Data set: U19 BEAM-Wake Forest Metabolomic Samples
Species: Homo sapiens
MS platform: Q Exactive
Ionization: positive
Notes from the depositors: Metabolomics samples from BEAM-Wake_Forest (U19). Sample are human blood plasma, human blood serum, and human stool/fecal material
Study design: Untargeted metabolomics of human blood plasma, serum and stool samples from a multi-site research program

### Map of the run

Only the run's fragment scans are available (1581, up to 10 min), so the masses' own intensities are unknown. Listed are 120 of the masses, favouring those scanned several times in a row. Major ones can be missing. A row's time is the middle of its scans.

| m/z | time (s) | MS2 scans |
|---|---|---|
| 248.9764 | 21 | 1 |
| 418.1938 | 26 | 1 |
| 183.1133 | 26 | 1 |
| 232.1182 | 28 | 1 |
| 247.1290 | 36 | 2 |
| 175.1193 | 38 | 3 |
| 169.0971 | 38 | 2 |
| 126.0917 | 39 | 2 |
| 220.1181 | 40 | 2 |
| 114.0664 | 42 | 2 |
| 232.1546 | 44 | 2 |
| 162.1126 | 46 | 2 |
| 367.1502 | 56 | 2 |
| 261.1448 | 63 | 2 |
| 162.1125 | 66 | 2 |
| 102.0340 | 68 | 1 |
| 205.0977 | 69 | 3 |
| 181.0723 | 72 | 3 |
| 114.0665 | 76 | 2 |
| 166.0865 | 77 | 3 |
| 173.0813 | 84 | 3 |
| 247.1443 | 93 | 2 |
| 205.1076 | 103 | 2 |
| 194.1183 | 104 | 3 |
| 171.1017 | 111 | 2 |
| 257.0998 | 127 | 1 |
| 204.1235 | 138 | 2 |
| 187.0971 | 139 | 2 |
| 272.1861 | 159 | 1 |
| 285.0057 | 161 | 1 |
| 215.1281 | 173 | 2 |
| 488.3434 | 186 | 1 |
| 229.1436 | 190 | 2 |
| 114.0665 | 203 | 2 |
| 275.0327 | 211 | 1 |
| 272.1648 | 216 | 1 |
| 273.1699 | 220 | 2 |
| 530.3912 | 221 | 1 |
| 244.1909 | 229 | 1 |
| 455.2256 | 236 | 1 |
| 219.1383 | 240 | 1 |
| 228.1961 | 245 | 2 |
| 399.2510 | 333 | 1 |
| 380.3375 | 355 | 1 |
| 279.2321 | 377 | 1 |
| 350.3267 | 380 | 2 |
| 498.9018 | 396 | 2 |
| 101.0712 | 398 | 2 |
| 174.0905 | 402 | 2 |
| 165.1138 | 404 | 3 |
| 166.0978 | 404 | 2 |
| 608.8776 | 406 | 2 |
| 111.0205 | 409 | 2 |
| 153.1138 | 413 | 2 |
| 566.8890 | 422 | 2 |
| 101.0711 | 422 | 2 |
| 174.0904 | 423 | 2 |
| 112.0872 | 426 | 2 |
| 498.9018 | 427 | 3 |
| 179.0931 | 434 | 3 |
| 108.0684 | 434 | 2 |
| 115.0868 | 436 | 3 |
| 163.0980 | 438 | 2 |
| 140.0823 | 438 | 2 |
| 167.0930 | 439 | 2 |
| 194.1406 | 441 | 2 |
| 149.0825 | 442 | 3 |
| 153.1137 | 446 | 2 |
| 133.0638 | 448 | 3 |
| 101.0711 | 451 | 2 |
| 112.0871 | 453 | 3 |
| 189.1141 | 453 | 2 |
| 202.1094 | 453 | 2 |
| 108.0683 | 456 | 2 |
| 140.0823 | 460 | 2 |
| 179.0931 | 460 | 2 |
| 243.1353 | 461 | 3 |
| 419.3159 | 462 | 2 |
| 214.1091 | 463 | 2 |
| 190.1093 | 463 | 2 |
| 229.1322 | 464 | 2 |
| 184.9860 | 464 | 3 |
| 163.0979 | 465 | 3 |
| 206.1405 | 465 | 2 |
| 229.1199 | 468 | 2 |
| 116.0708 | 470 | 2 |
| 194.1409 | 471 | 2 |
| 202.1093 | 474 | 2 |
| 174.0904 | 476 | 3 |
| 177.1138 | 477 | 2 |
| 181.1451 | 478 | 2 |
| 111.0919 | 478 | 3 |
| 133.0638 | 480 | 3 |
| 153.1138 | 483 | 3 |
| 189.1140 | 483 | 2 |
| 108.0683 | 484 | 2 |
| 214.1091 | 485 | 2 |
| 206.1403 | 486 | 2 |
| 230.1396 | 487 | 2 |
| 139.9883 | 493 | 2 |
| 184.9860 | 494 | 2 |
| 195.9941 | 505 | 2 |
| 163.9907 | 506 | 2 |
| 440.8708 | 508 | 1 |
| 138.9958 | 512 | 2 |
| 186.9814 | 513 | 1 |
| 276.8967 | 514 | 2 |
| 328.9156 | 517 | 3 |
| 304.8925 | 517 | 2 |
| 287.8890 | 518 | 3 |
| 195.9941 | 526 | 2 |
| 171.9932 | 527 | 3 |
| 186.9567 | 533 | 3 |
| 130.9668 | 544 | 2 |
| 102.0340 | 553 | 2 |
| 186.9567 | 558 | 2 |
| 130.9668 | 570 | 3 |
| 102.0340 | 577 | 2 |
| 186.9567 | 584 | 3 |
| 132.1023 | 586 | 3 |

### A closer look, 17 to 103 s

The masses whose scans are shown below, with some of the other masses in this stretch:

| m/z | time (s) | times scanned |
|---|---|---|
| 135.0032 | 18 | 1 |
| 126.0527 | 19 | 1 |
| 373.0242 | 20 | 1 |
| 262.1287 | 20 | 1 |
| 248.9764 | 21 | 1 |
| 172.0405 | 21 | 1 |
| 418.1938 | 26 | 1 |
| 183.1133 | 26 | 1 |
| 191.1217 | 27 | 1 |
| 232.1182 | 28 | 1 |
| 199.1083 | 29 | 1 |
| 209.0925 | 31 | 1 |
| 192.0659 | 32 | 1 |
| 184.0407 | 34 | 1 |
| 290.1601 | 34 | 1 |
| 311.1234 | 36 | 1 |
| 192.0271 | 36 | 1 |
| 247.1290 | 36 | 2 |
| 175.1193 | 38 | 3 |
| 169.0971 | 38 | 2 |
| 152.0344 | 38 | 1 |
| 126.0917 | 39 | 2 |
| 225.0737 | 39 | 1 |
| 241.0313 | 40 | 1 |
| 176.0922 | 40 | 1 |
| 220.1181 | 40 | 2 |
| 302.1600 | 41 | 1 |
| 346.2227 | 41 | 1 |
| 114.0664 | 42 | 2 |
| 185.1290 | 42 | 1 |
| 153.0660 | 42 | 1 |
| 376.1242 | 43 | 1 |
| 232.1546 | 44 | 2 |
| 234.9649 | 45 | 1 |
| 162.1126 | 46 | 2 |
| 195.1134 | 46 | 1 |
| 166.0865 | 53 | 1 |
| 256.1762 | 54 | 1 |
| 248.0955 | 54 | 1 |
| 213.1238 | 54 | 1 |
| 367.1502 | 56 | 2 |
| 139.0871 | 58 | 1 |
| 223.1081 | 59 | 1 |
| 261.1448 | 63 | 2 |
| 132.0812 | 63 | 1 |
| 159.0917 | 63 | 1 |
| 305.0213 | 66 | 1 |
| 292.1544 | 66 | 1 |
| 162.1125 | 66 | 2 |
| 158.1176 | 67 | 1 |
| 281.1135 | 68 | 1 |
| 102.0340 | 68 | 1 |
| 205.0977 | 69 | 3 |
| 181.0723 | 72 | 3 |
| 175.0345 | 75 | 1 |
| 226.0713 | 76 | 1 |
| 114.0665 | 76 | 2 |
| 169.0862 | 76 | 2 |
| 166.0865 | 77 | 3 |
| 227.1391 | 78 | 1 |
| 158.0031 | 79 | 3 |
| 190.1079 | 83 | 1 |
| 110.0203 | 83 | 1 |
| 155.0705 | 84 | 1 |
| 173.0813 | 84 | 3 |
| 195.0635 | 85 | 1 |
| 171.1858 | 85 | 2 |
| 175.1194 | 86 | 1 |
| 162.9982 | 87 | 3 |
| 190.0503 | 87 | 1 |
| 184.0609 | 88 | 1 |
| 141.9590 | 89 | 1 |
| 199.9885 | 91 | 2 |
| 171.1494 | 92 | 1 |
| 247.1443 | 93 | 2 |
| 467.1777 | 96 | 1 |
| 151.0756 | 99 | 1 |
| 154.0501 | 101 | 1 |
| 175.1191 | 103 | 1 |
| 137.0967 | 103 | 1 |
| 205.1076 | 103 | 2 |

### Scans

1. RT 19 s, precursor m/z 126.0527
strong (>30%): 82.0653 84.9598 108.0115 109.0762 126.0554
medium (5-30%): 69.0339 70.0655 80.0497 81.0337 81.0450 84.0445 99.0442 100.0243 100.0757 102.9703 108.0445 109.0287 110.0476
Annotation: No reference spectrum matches. No formula scored well. By mass alone: 84.0445 C4H6NO+, 81.0450 C4H5N2+, 70.0655 C4H8N+.

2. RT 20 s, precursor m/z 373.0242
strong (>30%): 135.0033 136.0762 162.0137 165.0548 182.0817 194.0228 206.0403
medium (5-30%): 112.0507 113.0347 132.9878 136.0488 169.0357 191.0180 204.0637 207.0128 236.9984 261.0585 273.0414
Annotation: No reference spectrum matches. No formula scored well. By mass alone: 136.0762 C8H10NO+, 113.0347 C4H5N2O2+, 112.0507 C4H6N3O+. Commonly read as 136.0762 (tyrosine immonium), though other structures fit.

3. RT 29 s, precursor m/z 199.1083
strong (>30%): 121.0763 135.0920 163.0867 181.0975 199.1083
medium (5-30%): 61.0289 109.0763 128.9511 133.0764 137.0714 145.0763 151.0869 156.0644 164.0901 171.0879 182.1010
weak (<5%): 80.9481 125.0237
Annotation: C9H15N2O3+; most likely C9H14N2O3 as [M+H]+. No structure assigned. Confidence 0.85.
Ranked candidates for C9H14N2O3 [M+H]+:
  2-Methyl-3-(2',3',4'-trihydroxybutyl)pyrazine, Cc1nccnc1CC(O)C(O)CO: 0.24
  4-(6-methylpyrazin-2-yl)butane-1,2,3-triol, Cc1cncc(CC(O)C(O)CO)n1: 0.17
  none of these: 0.59
Peaks:
  199.1083 = C9H15N2O3+ (precursor)
  181.0975 = C9H13N2O2+
  163.0867 = C9H11N2O+
  151.0869 = C8H11N2O+
  145.0763 = C9H9N2+
  137.0714 = C7H9N2O+
  135.0920 = C8H11N2+
  133.0764 = C8H9N2+
  125.0237 = C6H5O3+
  121.0763 = C7H9N2+
  109.0763 = C6H9N2+
  61.0289 = C2H5O2+

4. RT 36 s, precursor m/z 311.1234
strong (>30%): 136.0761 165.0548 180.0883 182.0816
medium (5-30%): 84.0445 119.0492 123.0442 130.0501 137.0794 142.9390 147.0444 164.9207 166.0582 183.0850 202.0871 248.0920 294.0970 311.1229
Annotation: [M+H]+ of C14H18N2O6: Glutamyltyrosine, NC(CCC(=O)NC(Cc1ccc(O)cc1)C(=O)O)C(=O)O. Confidence 0.92.
Ranked candidates for C14H18N2O6 [M+H]+:
  Glutamyltyrosine, NC(CCC(=O)NC(Cc1ccc(O)cc1)C(=O)O)C(=O)O: 0.92
  none of these: 0.08
Peaks:
  311.1229 = C14H19N2O6+ (precursor)
  294.0970 = C14H16NO6+
  248.0920 = C13H14NO4+
  202.0871 = C12H12NO2+
  182.0816 = C9H12NO3+ (piece *NC(Cc1ccc(O)cc1)C(=O)O)
  165.0548 = C9H9O3+ (piece *C(Cc1ccc(O)cc1)C(=O)O)
  147.0444 = C9H7O2+
  136.0761 = C8H10NO+ tyrosine immonium
  130.0501 = C5H8NO3+ (piece *C(=O)CCC(N)C(=O)O)
  123.0442 = C7H7O2+
  119.0492 = C8H7O+
  84.0445 = C4H6NO+

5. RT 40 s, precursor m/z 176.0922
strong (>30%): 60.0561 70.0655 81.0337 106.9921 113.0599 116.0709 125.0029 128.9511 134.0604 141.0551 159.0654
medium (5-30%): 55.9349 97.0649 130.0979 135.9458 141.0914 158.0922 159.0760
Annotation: Ion formula C7H14NO4+; adduct and structure open. Confidence 0.97.
Peaks:
  159.0654 = C7H11O4+
  141.0551 = C7H9O3+
  113.0599 = C6H9O2+
  97.0649 = C6H9O+
  81.0337 = C5H5O+

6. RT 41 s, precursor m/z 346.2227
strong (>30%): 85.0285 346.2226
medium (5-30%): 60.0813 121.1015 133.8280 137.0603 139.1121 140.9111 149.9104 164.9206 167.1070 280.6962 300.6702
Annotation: Lipid: CAR 10:1;O2 (C17H31NO6, [M+H]+).
Peaks:
  346.2226 = C17H32NO6+ (precursor)
  167.1070 = C10H15O2+
  139.1121 = C9H15O+
  137.0603 = C8H9O2+
  121.1015 = C9H13+
  85.0285 = C4H5O2+
  60.0813 = C3H10N+

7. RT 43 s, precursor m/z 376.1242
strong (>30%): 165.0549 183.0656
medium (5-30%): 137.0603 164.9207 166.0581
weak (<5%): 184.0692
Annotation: C15H22NO10+; most likely C15H18O10 as [M+NH4]+. No structure assigned. Confidence 0.99.
Ranked candidates for C15H18O10 [M+NH4]+:
  O=C(O)CCc1cc(O)cc(OC2OC(C(=O)O)C(O)C(O)C2O)c1: 0.08
  O=C(CCc1cc(O)cc(O)c1)OC1OC(C(=O)O)C(O)C(O)C1O (in silico): 0.03
  none of these: 0.89
Peaks:
  183.0656 = C9H11O4+
  165.0549 = C9H9O3+
  137.0603 = C8H9O2+

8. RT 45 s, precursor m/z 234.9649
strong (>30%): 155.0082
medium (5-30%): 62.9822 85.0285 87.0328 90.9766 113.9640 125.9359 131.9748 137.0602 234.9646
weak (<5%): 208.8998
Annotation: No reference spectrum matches. No formula scored well. Precursor loses SO3 to 155.0082.

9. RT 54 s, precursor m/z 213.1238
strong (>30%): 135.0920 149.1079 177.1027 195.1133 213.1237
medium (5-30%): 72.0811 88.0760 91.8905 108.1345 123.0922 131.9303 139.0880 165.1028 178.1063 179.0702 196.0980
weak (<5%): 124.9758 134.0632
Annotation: C10H17N2O3+; most likely C10H16N2O3 as [M+H]+. No structure assigned. Confidence 0.95.
Ranked candidates for C10H16N2O3 [M+H]+:
  Cc1cnc(C)c(CC(O)C(O)CO)n1 (in silico): 0.08
  4-(5,6-dimethylpyrazin-2-yl)butane-1,2,3-triol, Cc1ncc(CC(O)C(O)CO)nc1C: 0.07
  Cc1cnc(CC(O)C(O)CO)c(C)n1 (in silico): 0.04
  none of these: 0.81
Peaks:
  213.1237 = C10H17N2O3+ (precursor)
  196.0980 = C10H14NO3+
  195.1133 = C10H15N2O2+
  177.1027 = C10H13N2O+
  165.1028 = C9H13N2O+
  149.1079 = C9H13N2+
  135.0920 = C8H11N2+
  123.0922 = C7H11N2+
  88.0760 = C4H10NO+
  72.0811 = C4H10N+

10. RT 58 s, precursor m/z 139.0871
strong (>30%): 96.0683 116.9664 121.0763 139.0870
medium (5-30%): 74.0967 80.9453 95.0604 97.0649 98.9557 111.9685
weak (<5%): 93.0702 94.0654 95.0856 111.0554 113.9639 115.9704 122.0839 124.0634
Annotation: Tentative composition C7H11N2O+.

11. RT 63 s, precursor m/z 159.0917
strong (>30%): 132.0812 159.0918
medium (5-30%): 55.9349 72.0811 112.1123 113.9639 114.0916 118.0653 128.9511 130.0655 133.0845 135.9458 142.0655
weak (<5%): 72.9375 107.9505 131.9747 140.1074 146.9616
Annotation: Ion formula C10H11N2+; adduct and structure open. Confidence 0.96.
Peaks:
  159.0918 = C10H11N2+ (precursor)
  142.0655 = C10H8N+
  132.0812 = C9H10N+
  130.0655 = C9H8N+
  118.0653 = C8H8N+

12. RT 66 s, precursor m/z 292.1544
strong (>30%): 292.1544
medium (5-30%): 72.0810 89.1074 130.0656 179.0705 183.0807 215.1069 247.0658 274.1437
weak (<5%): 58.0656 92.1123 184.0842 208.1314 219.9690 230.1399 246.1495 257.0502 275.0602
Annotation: Ion formula C16H22NO4+; adduct and structure open. Confidence 0.95.
Peaks:
  292.1544 = C16H22NO4+ (precursor)
  274.1437 = C16H20NO3+
  246.1495 = C15H20NO2+
  215.1069 = C14H15O2+
  183.0807 = C13H11O+
  179.0705 = C10H11O3+
  130.0656 = C9H8N+
  72.0810 = C4H10N+
  58.0656 = C3H8N+

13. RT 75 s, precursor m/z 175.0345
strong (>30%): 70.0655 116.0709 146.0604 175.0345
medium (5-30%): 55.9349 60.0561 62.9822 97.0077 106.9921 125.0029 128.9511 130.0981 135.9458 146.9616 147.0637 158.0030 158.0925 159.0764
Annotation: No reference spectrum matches. No formula scored well.

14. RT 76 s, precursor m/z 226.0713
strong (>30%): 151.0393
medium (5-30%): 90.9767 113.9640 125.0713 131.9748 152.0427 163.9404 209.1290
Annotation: Ion formula C10H12NO5+; adduct and structure open. Confidence 0.99.
Peaks:
  151.0393 = C8H7O3+

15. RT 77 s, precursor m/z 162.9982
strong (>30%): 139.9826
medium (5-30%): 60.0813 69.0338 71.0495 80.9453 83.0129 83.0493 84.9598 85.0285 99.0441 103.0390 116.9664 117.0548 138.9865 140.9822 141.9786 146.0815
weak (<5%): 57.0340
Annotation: Reads as inorganic or metal-containing ion. This scan alone may not settle the call. Confidence 0.78.

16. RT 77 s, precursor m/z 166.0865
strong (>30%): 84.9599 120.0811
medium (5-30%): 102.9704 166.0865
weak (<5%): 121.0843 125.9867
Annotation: [M+H]+ of C9H11NO2, probably Phenylalanine, NC(Cc1ccccc1)C(=O)O. Much of the strong signal is not assigned to this ion.

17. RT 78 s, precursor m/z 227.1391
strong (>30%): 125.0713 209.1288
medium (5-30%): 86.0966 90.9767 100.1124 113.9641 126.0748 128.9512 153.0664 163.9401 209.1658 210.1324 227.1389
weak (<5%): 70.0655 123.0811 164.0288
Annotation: C11H19N2O3+; most likely C11H18N2O3 as [M+H]+. No structure assigned. Confidence 0.96.
Peaks:
  227.1389 = C11H19N2O3+ (precursor)
  209.1288 = C11H17N2O2+
  153.0664 = C7H9N2O2+
  125.0713 = C6H9N2O+
  123.0811 = C8H11O+
  100.1124 = C6H14N+
  86.0966 = C5H12N+
  70.0655 = C4H8N+

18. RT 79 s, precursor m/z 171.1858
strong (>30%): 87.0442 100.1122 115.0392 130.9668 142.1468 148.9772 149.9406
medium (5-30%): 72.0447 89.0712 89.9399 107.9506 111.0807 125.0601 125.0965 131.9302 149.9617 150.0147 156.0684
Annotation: Tentative composition C10H23N2+. This scan alone may not settle the call. Much of the strong signal is not assigned to this ion.

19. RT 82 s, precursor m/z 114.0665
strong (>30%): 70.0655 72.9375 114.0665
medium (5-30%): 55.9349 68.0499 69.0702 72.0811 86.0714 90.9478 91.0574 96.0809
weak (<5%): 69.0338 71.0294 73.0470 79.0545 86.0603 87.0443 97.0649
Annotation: Tentative composition C4H8N3O+.

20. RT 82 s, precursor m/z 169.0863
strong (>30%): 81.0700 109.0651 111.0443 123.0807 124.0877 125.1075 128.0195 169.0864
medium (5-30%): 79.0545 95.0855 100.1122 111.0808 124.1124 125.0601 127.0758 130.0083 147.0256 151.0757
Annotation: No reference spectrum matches. No formula scored well. Precursor loses H2O to 151.0757, CH2O2 to 123.0807, C2H4O2 to 109.0651, C2H2O3 to 95.0855. By mass alone: 151.0757 C9H11O2+, 127.0758 C7H11O2+, 125.0601 C7H9O2+, 123.0807 C8H11O+, 111.0808 C7H11O+, 111.0443 C6H7O2+, 109.0651 C7H9O+, 95.0855 C7H11+, 81.0700 C6H9+, 79.0545 C6H7+.

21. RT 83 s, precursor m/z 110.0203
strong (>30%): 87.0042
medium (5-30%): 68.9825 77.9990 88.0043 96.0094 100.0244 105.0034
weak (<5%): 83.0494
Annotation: Reads as inorganic or metal-containing ion. Confidence 0.91.

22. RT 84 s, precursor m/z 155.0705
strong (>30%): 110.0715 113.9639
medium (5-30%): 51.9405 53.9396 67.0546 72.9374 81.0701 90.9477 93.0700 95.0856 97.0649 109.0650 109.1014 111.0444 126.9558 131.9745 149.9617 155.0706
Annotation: Ion formula C8H11O3+; adduct and structure open. This scan alone may not settle the call.

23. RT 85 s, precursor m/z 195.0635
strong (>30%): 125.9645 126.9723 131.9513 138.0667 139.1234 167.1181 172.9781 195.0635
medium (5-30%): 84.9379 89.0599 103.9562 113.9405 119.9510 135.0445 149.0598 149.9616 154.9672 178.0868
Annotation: Ion formula C8H12NaO4+; adduct and structure open. Another ion of the same compound would help confirm this.

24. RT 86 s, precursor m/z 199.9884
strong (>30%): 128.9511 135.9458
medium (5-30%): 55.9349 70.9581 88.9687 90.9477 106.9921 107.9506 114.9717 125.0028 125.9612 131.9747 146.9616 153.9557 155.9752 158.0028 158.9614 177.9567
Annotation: Reads as inorganic or metal-containing ion. Confidence 0.80.

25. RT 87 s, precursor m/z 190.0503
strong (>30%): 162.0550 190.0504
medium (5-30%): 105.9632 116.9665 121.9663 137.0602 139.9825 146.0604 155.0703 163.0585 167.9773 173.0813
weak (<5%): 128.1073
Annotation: Likely Kynurenic acid, O=C(O)c1cc(=O)c2ccccc2[nH]1 or a close isomer (C10H7NO3, [M+H]+). Confidence 0.74.
Ranked candidates for C10H7NO3 [M+H]+:
  Kynurenic acid, O=C(O)c1cc(=O)c2ccccc2[nH]1: 0.37
  none of these: 0.63
Peaks:
  190.0504 = C10H8NO3+ (precursor)
  162.0550 = C9H8NO2+
  146.0604 = C9H8NO+

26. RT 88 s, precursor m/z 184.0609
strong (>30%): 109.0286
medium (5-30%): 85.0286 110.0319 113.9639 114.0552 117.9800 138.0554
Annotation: Ion formula C8H10NO4+; adduct and structure open. Confidence 0.96.
Peaks:
  138.0554 = C7H8NO2+
  114.0552 = C5H8NO2+
  109.0286 = C6H5O2+
  85.0286 = C4H5O2+

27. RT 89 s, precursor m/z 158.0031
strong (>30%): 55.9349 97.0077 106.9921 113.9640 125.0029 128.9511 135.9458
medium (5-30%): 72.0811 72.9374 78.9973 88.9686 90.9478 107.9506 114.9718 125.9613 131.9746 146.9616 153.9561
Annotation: Likely iron adduct ion: FeC5H10O2+. This scan alone may not settle the call. Confidence 0.95.

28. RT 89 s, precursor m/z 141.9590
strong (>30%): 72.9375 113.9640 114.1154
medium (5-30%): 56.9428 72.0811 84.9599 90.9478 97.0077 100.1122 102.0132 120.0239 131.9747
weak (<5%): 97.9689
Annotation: Reads as inorganic or metal-containing ion. Confidence 0.80.

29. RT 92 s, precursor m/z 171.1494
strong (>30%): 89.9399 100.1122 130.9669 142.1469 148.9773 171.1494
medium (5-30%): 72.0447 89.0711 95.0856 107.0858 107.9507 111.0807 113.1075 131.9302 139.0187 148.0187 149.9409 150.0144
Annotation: C9H19N2O+; most likely C9H18N2O as [M+H]+. No structure assigned. Much of the strong signal is not assigned to this ion.

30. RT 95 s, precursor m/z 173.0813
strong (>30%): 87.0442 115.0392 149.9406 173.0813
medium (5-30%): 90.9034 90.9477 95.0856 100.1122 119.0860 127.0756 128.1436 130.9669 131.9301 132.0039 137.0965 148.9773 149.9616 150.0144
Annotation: Tentative composition C8H13O4+. Much of the strong signal is not assigned to this ion.

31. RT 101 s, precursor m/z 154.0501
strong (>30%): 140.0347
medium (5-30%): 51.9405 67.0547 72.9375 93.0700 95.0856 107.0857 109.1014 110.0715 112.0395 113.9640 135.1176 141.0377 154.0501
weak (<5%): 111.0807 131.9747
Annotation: C7H8NO3+; most likely C7H7NO3 as [M+H]+. No structure assigned. Confidence 0.96.
Peaks:
  154.0501 = C7H8NO3+ (precursor)
  140.0347 = C6H6NO3+
  112.0395 = C5H6NO2+
  67.0547 = C5H7+

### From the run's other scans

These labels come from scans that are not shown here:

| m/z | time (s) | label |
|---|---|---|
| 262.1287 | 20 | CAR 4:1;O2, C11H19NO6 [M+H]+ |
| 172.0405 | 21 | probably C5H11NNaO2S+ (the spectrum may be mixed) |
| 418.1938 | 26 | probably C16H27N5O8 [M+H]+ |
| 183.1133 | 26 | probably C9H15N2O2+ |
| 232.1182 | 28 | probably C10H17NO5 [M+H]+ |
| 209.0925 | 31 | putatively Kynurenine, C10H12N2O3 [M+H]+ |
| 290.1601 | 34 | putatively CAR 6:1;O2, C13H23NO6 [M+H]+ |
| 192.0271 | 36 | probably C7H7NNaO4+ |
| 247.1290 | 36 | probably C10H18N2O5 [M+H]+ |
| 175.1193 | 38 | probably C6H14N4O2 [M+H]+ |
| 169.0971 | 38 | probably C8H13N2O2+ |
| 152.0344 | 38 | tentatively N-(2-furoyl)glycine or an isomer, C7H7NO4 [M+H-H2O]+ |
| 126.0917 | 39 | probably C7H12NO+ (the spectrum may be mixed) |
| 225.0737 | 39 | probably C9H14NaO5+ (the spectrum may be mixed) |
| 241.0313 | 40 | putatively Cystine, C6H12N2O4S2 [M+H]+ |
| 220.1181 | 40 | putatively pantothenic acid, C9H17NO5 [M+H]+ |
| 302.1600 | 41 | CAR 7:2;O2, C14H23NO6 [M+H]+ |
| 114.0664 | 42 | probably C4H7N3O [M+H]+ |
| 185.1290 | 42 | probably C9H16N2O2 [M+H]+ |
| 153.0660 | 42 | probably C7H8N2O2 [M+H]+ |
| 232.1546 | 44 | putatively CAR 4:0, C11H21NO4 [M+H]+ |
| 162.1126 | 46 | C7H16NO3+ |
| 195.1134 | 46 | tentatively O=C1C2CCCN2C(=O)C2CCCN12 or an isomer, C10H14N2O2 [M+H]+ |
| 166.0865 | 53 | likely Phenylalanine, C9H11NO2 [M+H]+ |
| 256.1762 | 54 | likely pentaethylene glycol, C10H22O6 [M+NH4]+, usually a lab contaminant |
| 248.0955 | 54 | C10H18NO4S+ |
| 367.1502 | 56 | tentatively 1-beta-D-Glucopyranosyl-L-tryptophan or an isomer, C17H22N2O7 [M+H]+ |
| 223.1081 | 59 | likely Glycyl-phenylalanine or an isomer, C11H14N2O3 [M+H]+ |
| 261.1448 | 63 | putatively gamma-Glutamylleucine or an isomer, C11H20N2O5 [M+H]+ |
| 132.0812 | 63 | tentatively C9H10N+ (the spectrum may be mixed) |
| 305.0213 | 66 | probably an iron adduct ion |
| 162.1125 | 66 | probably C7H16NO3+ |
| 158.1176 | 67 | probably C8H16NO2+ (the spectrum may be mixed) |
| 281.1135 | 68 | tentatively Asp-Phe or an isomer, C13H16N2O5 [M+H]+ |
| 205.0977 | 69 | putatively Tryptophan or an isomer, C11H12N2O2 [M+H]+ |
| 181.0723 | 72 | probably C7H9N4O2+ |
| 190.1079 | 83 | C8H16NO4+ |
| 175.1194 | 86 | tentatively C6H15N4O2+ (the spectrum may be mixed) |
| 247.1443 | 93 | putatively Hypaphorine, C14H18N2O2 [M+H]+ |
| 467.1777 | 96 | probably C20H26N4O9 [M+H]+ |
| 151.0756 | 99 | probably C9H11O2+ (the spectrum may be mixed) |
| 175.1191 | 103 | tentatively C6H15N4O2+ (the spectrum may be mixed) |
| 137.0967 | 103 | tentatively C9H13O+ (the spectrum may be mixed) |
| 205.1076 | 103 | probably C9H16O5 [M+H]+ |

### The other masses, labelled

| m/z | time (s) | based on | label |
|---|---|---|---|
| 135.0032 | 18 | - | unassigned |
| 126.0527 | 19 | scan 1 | unassigned |
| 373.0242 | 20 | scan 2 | unassigned |
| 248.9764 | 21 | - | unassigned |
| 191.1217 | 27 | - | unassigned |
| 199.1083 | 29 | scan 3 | probably C9H14N2O3 [M+H]+ |
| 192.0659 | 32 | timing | probably [M+H-NH3]+ of the molecule that gives 209.0925 (putatively Kynurenine) |
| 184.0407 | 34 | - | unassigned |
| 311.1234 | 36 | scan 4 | Glutamyltyrosine, C14H18N2O6 [M+H]+ |
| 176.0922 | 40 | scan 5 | C7H14NO4+ |
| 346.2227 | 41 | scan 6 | CAR 10:1;O2, C17H31NO6 [M+H]+ |
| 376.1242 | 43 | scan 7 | probably C15H18O10 [M+NH4]+ |
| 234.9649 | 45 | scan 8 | unassigned |
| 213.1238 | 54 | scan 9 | probably C10H16N2O3 [M+H]+ |
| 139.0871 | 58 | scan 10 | tentatively C7H11N2O+ |
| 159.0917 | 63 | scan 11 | C10H11N2+ |
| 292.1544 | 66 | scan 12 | C16H22NO4+ |
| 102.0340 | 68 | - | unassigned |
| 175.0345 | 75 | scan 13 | unassigned |
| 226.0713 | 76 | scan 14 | C10H12NO5+ |
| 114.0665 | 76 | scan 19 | tentatively C4H8N3O+ |
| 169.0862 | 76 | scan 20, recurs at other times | unassigned (perhaps background, or a peak's tail) |
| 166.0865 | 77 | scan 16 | likely Phenylalanine, C9H11NO2 [M+H]+ (the spectrum may be mixed) |
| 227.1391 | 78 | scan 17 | probably C11H18N2O3 [M+H]+ |
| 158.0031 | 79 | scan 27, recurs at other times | probably an iron adduct ion (perhaps background, or a peak's tail) |
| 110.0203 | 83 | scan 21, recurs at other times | probably an inorganic or metal-containing ion (perhaps background, or a peak's tail) |
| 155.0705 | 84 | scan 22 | probably C8H11O3+ |
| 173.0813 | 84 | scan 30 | tentatively C8H13O4+ (the spectrum may be mixed) |
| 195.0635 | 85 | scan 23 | probably C8H12NaO4+ |
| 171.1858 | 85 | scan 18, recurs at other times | tentatively C10H23N2+ (the spectrum may be mixed) (perhaps background, or a peak's tail) |
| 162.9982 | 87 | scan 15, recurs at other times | probably an inorganic or metal-containing ion (perhaps background, or a peak's tail) |
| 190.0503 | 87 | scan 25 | likely Kynurenic acid or an isomer, C10H7NO3 [M+H]+ |
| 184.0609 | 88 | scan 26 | C8H10NO4+ |
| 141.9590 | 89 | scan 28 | probably an inorganic or metal-containing ion |
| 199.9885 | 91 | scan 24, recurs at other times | probably an inorganic or metal-containing ion (perhaps background, or a peak's tail) |
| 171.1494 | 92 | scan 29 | probably C9H18N2O [M+H]+ (the spectrum may be mixed) |
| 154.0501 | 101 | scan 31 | probably C7H7NO3 [M+H]+ |

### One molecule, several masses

- At 31 s, 2 masses probably come from one molecule, putatively Kynurenine (C10H12N2O3): 209.0925 [M+H]+ and 192.0659 [M+H-NH3]+.